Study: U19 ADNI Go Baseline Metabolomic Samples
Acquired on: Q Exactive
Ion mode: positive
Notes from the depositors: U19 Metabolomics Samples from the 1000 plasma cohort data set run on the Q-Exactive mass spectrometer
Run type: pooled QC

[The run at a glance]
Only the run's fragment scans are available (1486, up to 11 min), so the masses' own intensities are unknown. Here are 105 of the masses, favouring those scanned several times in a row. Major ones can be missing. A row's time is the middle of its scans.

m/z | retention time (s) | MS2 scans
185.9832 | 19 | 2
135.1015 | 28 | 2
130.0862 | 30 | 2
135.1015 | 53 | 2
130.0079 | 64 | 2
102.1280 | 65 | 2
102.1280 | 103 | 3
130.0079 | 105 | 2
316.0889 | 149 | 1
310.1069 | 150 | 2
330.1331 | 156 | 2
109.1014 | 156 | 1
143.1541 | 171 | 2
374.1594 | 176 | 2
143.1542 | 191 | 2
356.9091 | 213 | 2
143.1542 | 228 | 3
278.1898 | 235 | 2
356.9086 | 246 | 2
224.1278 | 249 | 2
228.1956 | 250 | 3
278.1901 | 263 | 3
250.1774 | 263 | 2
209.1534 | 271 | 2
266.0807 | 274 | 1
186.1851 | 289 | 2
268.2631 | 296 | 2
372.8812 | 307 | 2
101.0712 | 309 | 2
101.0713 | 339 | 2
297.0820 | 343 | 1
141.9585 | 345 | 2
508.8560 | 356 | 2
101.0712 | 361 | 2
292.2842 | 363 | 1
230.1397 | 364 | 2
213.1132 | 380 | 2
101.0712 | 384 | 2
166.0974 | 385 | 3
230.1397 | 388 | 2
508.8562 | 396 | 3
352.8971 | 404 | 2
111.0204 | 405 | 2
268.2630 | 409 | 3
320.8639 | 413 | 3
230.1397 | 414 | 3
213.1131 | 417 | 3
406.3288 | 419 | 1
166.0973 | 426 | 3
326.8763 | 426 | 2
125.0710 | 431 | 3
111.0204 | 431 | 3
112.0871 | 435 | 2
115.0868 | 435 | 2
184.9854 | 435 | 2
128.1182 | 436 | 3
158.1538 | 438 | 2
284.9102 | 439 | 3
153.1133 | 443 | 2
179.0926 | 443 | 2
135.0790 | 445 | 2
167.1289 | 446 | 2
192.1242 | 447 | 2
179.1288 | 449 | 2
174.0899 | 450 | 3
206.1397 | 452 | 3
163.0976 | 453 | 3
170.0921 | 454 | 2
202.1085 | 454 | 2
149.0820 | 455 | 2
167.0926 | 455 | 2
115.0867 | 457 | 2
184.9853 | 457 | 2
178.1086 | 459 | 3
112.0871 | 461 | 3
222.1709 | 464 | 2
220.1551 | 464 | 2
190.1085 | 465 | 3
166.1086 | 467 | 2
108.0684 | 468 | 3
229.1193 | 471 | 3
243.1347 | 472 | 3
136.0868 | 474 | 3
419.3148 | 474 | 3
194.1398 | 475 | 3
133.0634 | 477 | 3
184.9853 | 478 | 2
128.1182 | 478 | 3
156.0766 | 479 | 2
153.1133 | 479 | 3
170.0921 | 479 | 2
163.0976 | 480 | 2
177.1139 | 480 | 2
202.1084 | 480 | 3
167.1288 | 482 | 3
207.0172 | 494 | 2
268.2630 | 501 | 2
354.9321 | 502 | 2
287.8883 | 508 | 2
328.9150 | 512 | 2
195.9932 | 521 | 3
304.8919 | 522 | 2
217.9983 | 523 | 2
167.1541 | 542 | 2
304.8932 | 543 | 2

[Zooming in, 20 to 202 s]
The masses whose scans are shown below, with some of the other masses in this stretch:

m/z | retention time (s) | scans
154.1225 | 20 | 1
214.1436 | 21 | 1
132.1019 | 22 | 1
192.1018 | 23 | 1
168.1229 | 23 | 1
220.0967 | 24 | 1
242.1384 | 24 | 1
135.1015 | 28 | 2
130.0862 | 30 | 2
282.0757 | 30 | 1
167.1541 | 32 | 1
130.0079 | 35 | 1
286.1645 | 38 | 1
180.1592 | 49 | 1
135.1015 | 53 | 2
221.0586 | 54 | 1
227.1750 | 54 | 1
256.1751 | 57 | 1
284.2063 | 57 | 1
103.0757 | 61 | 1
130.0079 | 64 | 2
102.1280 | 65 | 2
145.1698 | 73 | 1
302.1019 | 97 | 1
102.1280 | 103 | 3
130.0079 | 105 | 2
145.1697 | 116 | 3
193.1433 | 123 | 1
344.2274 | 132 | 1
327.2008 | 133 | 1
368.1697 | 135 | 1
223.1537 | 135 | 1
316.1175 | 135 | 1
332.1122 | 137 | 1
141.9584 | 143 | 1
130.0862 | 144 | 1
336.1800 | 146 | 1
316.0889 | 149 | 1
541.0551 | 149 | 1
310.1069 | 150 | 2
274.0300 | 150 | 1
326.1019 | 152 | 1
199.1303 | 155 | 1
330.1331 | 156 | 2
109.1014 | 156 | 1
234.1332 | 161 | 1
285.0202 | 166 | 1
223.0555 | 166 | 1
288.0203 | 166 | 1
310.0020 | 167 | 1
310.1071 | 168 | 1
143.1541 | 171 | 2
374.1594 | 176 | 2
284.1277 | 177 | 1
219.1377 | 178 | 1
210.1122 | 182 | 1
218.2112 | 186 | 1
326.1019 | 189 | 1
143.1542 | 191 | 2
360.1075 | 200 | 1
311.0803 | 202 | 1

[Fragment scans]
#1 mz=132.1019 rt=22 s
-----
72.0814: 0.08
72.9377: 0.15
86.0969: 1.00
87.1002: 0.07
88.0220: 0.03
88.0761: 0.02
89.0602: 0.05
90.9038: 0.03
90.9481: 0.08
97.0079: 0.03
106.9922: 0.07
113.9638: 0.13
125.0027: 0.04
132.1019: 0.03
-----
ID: Likely formula C6H13NO2 ([M+H]+, ion C6H14NO2+).
Annotated peaks:
- 72.0814 C4H10N+ (loss of C2H4O2)
- 86.0969 C5H12N+ (loss of CH2O2)
- 89.0602 C4H9O2+ (loss of C2H5N)
- 132.1019 precursor
Ranked candidates for C6H13NO2 [M+H]+:
- Leucine, CC(C)CC(N)C(=O)O (0.29)
- Isoleucine, CCC(C)C(N)C(=O)O (0.12)
- Norleucine, CCCCC(N)C(=O)O (0.05)
- other (0.54)

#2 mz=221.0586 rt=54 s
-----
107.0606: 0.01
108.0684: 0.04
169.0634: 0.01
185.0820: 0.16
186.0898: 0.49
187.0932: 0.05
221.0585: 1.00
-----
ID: Likely formula C10H9ClN4 ([M+H]+, ion C10H10ClN4+).
Annotated peaks:
- 185.0820 C10H9N4+ (loss of HCl)
- 186.0898 C10H10N4+•
- 221.0585 precursor
Ranked candidates for C10H9ClN4 [M+H]+:
- 4-N-(6-chloropyridazin-3-yl)benzene-1,4-diamine, Nc1ccc(Nc2ccc(Cl)nn2)cc1 (0.15)
- 4-N-(5-chloropyrimidin-2-yl)benzene-1,4-diamine, Nc1ccc(Nc2ncc(Cl)cn2)cc1 (0.04)
- Nc1ccc(Nc2nccc(Cl)n2)cc1 (in silico) (0.03)
- other (0.78)

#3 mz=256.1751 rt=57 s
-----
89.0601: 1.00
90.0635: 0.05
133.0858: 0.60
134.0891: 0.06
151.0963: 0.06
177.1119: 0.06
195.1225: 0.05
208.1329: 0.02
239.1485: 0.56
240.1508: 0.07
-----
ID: pentaethylene glycol, OCCOCCOCCOCCOCCO; C10H22O6, [M+NH4]+. No standard was run.
Annotated peaks:
- 89.0601 C4H9O2+ (piece *CCOCCO)
- 133.0858 C6H13O3+ (piece *CCOCCOCCO)
- 151.0963 C6H15O4+ (piece *OCCOCCOCCO)
- 177.1119 C8H17O4+ (piece *CCOCCOCCOCCO)
- 195.1225 C8H19O5+ (piece *OCCOCCOCCOCCO)
- 239.1485 C10H23O6+ (loss of NH3)
Ranked candidates for C10H22O6 [M+NH4]+:
- pentaethylene glycol, OCCOCCOCCOCCOCCO (0.91)
- other (0.09)

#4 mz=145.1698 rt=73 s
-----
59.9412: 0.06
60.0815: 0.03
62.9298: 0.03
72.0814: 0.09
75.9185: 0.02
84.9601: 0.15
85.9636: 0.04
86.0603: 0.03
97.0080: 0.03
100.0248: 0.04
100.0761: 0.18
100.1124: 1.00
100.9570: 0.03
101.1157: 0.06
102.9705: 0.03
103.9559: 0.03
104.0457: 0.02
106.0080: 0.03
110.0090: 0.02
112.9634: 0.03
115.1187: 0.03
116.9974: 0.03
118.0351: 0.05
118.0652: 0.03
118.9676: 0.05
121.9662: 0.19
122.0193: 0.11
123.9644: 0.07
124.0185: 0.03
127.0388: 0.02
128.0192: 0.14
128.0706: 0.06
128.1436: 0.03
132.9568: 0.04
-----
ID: Likely formula C8H20N2 ([M+H]+, ion C8H21N2+). Class: Organonitrogen compounds.
Annotated peaks:
- 72.0814 C4H10N+ (loss of C4H11N)
- 100.1124 C6H14N+ (loss of C2H7N)

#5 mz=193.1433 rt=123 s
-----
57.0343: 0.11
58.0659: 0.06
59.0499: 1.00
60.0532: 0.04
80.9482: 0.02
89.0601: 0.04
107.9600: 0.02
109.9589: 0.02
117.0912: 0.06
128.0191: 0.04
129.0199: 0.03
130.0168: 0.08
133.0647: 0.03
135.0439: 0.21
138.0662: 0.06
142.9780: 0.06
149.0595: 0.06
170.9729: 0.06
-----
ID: Likely formula C9H20O4 ([M+H]+, ion C9H21O4+).
Annotated peaks:
- 57.0343 C3H5O+
- 59.0499 C3H7O+
- 89.0601 C4H9O2+
- 117.0912 C6H13O2+ (loss of C3H8O2)
Ranked candidates for C9H20O4 [M+H]+:
- 2-[2-(2-hydroxypropoxy)propoxy]propan-1-ol, CC(O)COC(C)COC(C)CO (0.34)
- 3-[3-(3-hydroxypropoxy)propoxy]propan-1-ol, OCCCOCCCOCCCO (0.28)
- 1-[2-(2-hydroxypropoxy)propoxy]propan-2-ol, CC(O)COCC(C)OCC(C)O (0.05)
- other (0.33)

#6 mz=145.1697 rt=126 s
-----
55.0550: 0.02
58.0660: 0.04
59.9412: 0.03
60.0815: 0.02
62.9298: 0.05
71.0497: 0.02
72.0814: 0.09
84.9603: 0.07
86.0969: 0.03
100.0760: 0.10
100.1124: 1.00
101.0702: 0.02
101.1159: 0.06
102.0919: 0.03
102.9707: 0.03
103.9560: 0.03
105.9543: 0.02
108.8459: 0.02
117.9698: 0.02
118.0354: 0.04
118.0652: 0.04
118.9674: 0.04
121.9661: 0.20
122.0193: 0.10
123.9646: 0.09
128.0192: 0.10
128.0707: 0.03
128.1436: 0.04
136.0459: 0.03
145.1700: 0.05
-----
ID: Likely formula C8H20N2 ([M+H]+, ion C8H21N2+). Class: Organonitrogen compounds.
Annotated peaks:
- 58.0660 C3H8N+ (loss of C5H13N)
- 72.0814 C4H10N+ (loss of C4H11N)
- 100.1124 C6H14N+ (loss of C2H7N)
- 128.1436 C8H18N+ (loss of NH3)
- 145.1700 precursor
Ranked candidates for C8H20N2 [M+H]+:
- N,N'-diethylbutane-1,4-diamine, CCNCCCCNCC (0.27)
- other (0.73)

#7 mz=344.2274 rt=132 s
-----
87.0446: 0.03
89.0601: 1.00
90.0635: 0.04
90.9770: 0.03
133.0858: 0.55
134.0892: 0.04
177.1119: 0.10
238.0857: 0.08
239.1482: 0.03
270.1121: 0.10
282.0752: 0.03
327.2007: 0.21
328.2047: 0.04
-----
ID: heptaethylene glycol, OCCOCCOCCOCCOCCOCCOCCO; C14H30O8, [M+NH4]+. No standard was run. Class: Organooxygen compounds.
Annotated peaks:
- 89.0601 C4H9O2+ (piece *CCOCCO)
- 133.0858 C6H13O3+ (piece *CCOCCOCCO)
- 177.1119 C8H17O4+ (piece *CCOCCOCCOCCO)
- 327.2007 C14H31O8+ (loss of NH3)
Ranked candidates for C14H30O8 [M+NH4]+:
- heptaethylene glycol, OCCOCCOCCOCCOCCOCCOCCO (0.95)
- other (0.05)

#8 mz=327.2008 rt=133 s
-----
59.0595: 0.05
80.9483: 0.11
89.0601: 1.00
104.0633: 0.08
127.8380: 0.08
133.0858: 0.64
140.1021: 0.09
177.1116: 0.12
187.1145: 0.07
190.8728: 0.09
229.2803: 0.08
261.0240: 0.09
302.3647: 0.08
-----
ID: Elutes with scan 7, and the two masses fit one molecule, C14H30O8, as [M+NH4]+ there and [M+H]+ here. heptaethylene glycol, OCCOCCOCCOCCOCCOCCOCCO; C14H30O8, [M+H]+. No standard was run. A better scan would help confirm this.
Annotated peaks:
- 89.0601 C4H9O2+ (piece *CCOCCO)
- 133.0858 C6H13O3+ (piece *CCOCCOCCO)
- 177.1116 C8H17O4+ (piece *CCOCCOCCOCCO)
Ranked candidates for C14H30O8 [M+H]+:
- heptaethylene glycol, OCCOCCOCCOCCOCCOCCOCCO (0.92)
- other (0.08)

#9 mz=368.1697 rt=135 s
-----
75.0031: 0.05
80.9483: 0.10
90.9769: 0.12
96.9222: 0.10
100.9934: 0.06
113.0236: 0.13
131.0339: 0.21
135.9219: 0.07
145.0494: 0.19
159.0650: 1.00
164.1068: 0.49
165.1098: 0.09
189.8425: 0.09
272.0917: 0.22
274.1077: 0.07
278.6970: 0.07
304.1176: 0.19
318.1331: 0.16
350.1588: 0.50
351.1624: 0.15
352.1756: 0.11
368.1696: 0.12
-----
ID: Likely formula C18H25NO7 ([M+H]+, ion C18H26NO7+).
Annotated peaks:
- 113.0236 C5H5O3+
- 131.0339 C5H7O4+
- 145.0494 C6H9O4+
- 159.0650 C7H11O4+
- 164.1068 C10H14NO+
- 272.0917 C15H14NO4+
- 274.1077 C15H16NO4+
- 304.1176 C16H18NO5+
- 318.1331 C17H20NO5+
- 368.1696 precursor

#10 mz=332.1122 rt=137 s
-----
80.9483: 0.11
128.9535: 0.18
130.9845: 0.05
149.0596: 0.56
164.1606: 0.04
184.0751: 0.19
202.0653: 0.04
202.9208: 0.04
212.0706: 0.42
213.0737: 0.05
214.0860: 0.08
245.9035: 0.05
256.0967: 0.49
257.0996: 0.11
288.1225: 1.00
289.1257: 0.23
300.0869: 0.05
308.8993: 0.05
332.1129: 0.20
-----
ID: Likely formula C17H17NO6 ([M+H]+, ion C17H18NO6+).
Annotated peaks:
- 149.0596 C9H9O2+
- 184.0751 C12H10NO+
- 202.0653 C15H8N+
- 212.0706 C13H10NO2+
- 214.0860 C13H12NO2+
- 256.0967 C15H14NO3+ (loss of C2H4O3)
- 288.1225 C16H18NO4+ (loss of CO2)
- 300.0869 C16H14NO5+ (loss of CH4O)
- 332.1129 precursor
Ranked candidates for C17H17NO6 [M+H]+:
- COC(=O)Oc1c(C)nc(C)c(OC(=O)OC)c1-c1ccccc1 (0.16)
- other (0.84)

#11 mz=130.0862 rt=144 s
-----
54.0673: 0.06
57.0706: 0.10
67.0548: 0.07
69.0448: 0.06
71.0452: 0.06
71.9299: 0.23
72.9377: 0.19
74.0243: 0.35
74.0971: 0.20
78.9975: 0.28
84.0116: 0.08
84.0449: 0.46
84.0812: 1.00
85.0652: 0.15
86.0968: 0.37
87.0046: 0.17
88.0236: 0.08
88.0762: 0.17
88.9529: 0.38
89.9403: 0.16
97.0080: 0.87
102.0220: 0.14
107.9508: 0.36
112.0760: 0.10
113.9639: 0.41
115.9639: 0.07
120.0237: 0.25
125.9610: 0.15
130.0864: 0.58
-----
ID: Likely formula C6H11NO2 ([M+H]+, ion C6H12NO2+).

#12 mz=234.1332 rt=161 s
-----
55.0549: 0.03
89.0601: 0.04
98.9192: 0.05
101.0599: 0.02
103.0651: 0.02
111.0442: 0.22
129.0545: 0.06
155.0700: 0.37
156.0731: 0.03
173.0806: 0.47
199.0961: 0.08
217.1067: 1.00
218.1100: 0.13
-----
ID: The ion is C10H20NO5+.
Annotated peaks:
- 111.0442 C6H7O2+
- 129.0545 C6H9O3+
- 155.0700 C8H11O3+
- 173.0806 C8H13O4+ (loss of C2H7NO)
- 199.0961 C10H15O4+ (loss of H2O + NH3)
- 217.1067 C10H17O5+ (loss of NH3)

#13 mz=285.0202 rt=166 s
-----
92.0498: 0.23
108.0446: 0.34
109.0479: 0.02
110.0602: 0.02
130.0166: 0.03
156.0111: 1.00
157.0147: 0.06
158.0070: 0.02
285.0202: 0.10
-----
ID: Putatively Sulfachloropyridazine (C10H9ClN4O2S, [M+H]+): c1(N)ccc(S(=O)(=O)Nc2ccc(Cl)nn2)cc1 Ambiguous: Sulfaclozine (Nc1ccc(S(=O)(=O)Nc2cncc(Cl)n2)cc1) fits too.
Annotated peaks:
- 92.0498 C6H6N+
- 108.0446 C6H6NO+
- 110.0602 C6H8NO+
- 130.0166 C4H5ClN3+
- 156.0111 C6H6NO2S+
- 285.0202 precursor

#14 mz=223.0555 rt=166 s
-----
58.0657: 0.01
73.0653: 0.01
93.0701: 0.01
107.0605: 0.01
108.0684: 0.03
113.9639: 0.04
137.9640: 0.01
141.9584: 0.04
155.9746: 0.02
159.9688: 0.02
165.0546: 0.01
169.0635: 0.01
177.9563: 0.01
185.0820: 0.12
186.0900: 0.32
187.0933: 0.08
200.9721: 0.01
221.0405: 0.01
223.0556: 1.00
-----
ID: Best ion formula, uncertain: C10H10ClN4+. The selected precursor is its M+2 isotope peak.

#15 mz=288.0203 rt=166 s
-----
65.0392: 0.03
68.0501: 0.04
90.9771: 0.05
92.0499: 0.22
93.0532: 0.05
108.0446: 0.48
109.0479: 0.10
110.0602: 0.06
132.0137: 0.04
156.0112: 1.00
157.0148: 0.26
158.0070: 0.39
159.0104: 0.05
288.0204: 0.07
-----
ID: [M+H]+ of C10H10ClN3O3S; best candidate, uncertain: Cc1onc(NS(=O)(=O)c2ccc(N)cc2)c1Cl.
Annotated peaks:
- 68.0501 C4H6N+
- 92.0499 C6H6N+
- 108.0446 C6H6NO+
- 110.0602 C6H8NO+
- 156.0112 C6H6NO2S+
- 288.0204 precursor
Ranked candidates for C10H10ClN3O3S [M+H]+:
- Cc1onc(NS(=O)(=O)c2ccc(N)cc2)c1Cl (0.67)
- other (0.33)

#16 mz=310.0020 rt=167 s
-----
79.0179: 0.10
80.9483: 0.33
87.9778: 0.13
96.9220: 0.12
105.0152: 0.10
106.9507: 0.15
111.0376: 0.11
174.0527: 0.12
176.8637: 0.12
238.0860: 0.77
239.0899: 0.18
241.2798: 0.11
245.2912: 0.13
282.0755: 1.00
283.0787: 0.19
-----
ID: Appears at about the same time as scan 15, and the two masses fit one molecule, C10H10ClN3O3S, as [M+H]+ there and [M+Na]+ here. So this ion is probably C10H10ClN3NaO3S+.

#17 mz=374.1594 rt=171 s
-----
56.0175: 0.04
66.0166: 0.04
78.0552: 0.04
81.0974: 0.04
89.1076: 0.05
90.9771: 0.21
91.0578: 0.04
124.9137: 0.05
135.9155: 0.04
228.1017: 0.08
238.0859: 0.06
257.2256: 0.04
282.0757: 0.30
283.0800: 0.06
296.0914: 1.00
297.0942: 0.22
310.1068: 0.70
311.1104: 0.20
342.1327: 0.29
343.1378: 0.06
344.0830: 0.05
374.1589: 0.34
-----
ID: Likely formula C20H23NO6 ([M+H]+, ion C20H24NO6+). A better scan would help confirm this.
Annotated peaks:
- 78.0552 C2H8NO2+
- 228.1017 C14H14NO2+
- 238.0859 C15H12NO2+
- 296.0914 C17H14NO4+
- 310.1068 C18H16NO4+
- 374.1589 precursor

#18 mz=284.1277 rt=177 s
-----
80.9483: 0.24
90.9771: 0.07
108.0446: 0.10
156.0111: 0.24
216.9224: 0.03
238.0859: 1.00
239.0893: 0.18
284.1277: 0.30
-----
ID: Likely formula C17H17NO3 ([M+H]+, ion C17H18NO3+). A better scan would help confirm this.
Annotated peaks:
- 108.0446 C6H6NO+
- 238.0859 C15H12NO2+ (loss of C2H6O)
- 284.1277 precursor

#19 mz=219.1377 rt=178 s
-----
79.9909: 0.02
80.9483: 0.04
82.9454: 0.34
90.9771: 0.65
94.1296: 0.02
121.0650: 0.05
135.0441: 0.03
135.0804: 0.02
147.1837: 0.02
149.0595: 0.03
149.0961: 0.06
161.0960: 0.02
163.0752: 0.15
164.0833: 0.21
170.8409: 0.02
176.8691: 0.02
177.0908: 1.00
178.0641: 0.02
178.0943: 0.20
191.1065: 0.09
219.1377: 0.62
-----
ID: Likely formula C14H18O2 ([M+H]+, ion C14H19O2+).
Annotated peaks:
- 121.0650 C8H9O+ (loss of C6H10O)
- 149.0961 C10H13O+ (loss of C4H6O)
- 163.0752 C10H11O2+ (loss of C4H8)
- 164.0833 C10H12O2+•
- 177.0908 C11H13O2+ (loss of C3H6)
- 191.1065 C12H15O2+ (loss of C2H4)
- 219.1377 precursor
Ranked candidates for C14H18O2 [M+H]+:
- 2,2,7,7-tetramethyl-3,6-dihydrofuro[3,2-g][1]benzofuran, CC1(C)Cc2ccc3c(c2O1)OC(C)(C)C3 (0.37)
- 2,2-dimethyl-7-(2-methylprop-2-enoxy)-3H-1-benzofuran, C=C(C)COc1cccc2c1OC(C)(C)C2 (0.16)
- 3,8-dimethyl-2,3,4,7,8,9-hexahydropyrano[2,3-g]chromene, CC1COc2cc3c(cc2C1)OCC(C)C3 (0.06)
- other (0.41)

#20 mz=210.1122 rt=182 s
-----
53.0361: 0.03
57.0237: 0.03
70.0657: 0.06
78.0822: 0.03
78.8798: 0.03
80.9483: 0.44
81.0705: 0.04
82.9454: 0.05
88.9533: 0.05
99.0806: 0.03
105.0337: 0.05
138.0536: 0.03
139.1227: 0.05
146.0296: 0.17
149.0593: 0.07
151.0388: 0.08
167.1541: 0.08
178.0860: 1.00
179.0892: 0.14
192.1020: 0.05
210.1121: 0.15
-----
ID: Best ion formula, uncertain: C11H16NO3+.
Annotated peaks:
- 70.0657 C4H8N+
- 105.0337 C7H5O+
- 149.0593 C9H9O2+ (loss of C2H7NO)
- 151.0388 C8H7O3+ (loss of C3H9N)
- 178.0860 C10H12NO2+ (loss of CH4O)
- 192.1020 C11H14NO2+ (loss of H2O)
- 210.1121 precursor

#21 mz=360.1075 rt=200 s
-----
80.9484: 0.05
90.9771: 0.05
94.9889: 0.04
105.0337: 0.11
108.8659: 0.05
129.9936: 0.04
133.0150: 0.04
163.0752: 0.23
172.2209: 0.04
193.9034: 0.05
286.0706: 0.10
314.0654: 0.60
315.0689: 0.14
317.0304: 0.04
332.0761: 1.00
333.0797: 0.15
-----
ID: Likely formula C18H17NO7 ([M+H]+, ion C18H18NO7+).
Annotated peaks:
- 105.0337 C7H5O+
- 163.0752 C10H11O2+
- 286.0706 C15H12NO5+ (loss of C3H6O2)
- 314.0654 C16H12NO6+ (loss of C2H6O)
- 332.0761 C16H14NO7+ (loss of C2H4)

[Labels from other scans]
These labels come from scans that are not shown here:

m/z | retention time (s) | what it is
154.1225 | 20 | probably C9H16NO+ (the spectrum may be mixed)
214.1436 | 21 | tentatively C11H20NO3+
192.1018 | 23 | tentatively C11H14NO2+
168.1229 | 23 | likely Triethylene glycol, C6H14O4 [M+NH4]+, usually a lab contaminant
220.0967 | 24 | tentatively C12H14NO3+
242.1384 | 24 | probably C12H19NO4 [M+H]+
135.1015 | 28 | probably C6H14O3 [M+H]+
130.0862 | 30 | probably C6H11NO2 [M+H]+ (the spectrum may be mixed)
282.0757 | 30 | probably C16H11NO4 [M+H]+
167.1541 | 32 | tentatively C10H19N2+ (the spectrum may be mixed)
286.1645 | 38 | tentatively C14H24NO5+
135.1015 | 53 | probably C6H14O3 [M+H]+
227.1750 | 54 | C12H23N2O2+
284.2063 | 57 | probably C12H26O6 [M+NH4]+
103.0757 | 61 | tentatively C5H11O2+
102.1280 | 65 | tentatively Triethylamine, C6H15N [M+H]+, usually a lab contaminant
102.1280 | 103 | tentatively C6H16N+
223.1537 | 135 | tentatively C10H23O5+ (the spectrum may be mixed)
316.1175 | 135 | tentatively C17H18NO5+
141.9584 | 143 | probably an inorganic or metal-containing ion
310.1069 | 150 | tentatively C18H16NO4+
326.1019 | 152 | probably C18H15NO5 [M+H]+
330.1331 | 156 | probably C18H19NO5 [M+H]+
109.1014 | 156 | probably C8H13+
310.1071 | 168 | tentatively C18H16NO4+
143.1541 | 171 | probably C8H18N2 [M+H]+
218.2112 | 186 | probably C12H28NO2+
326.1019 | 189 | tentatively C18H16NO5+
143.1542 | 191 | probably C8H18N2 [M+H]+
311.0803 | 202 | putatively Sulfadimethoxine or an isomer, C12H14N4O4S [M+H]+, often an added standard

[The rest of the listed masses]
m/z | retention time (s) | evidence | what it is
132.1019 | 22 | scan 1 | probably C6H13NO2 [M+H]+
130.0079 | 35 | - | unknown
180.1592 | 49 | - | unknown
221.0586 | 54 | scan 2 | probably C10H9ClN4 [M+H]+
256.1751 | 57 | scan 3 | pentaethylene glycol, C10H22O6 [M+NH4]+, usually a lab contaminant
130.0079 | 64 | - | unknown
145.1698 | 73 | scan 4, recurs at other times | probably C8H20N2 [M+H]+ (perhaps background, or a peak's tail)
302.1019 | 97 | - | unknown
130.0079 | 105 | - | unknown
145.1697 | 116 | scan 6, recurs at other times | probably C8H20N2 [M+H]+ (perhaps background, or a peak's tail)
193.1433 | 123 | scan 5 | probably C9H20O4 [M+H]+
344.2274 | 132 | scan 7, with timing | probably [M+NH4]+ of the molecule that gives 327.2008 (likely heptaethylene glycol), usually a lab contaminant
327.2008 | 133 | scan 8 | likely heptaethylene glycol, C14H30O8 [M+H]+, usually a lab contaminant
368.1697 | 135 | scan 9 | probably C18H25NO7 [M+H]+
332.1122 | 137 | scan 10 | probably C17H17NO6 [M+H]+
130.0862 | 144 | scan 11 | probably C6H11NO2 [M+H]+
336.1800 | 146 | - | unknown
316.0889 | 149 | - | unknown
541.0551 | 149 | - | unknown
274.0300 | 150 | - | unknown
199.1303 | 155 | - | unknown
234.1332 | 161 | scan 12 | C10H20NO5+
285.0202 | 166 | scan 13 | putatively Sulfachloropyridazine or an isomer, C10H9ClN4O2S [M+H]+, often an added standard
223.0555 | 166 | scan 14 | perhaps an isotope peak of C10H10ClN4+
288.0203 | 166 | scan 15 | tentatively Cc1onc(NS(=O)(=O)c2ccc(N)cc2)c1Cl, C10H10ClN3O3S [M+H]+, often an added standard
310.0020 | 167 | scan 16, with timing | probably [M+Na]+ of the molecule that gives 288.0203 (tentatively Cc1onc(NS(=O)(=O)c2ccc(N)cc2)c1Cl), often an added standard
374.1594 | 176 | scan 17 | probably C20H23NO6 [M+H]+
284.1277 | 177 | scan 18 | probably C17H17NO3 [M+H]+
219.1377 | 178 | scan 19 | probably C14H18O2 [M+H]+
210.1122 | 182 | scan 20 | tentatively C11H16NO3+
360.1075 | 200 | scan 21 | probably C18H17NO7 [M+H]+

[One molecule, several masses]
- At 133 s, 2 masses probably come from one molecule, likely heptaethylene glycol (C14H30O8), usually a lab contaminant: 327.2008 [M+H]+ and 344.2274 [M+NH4]+.
- At 166 s, 2 masses probably come from one molecule, tentatively Cc1onc(NS(=O)(=O)c2ccc(N)cc2)c1Cl (C10H10ClN3O3S), often an added standard: 288.0203 [M+H]+ and 310.0020 [M+Na]+.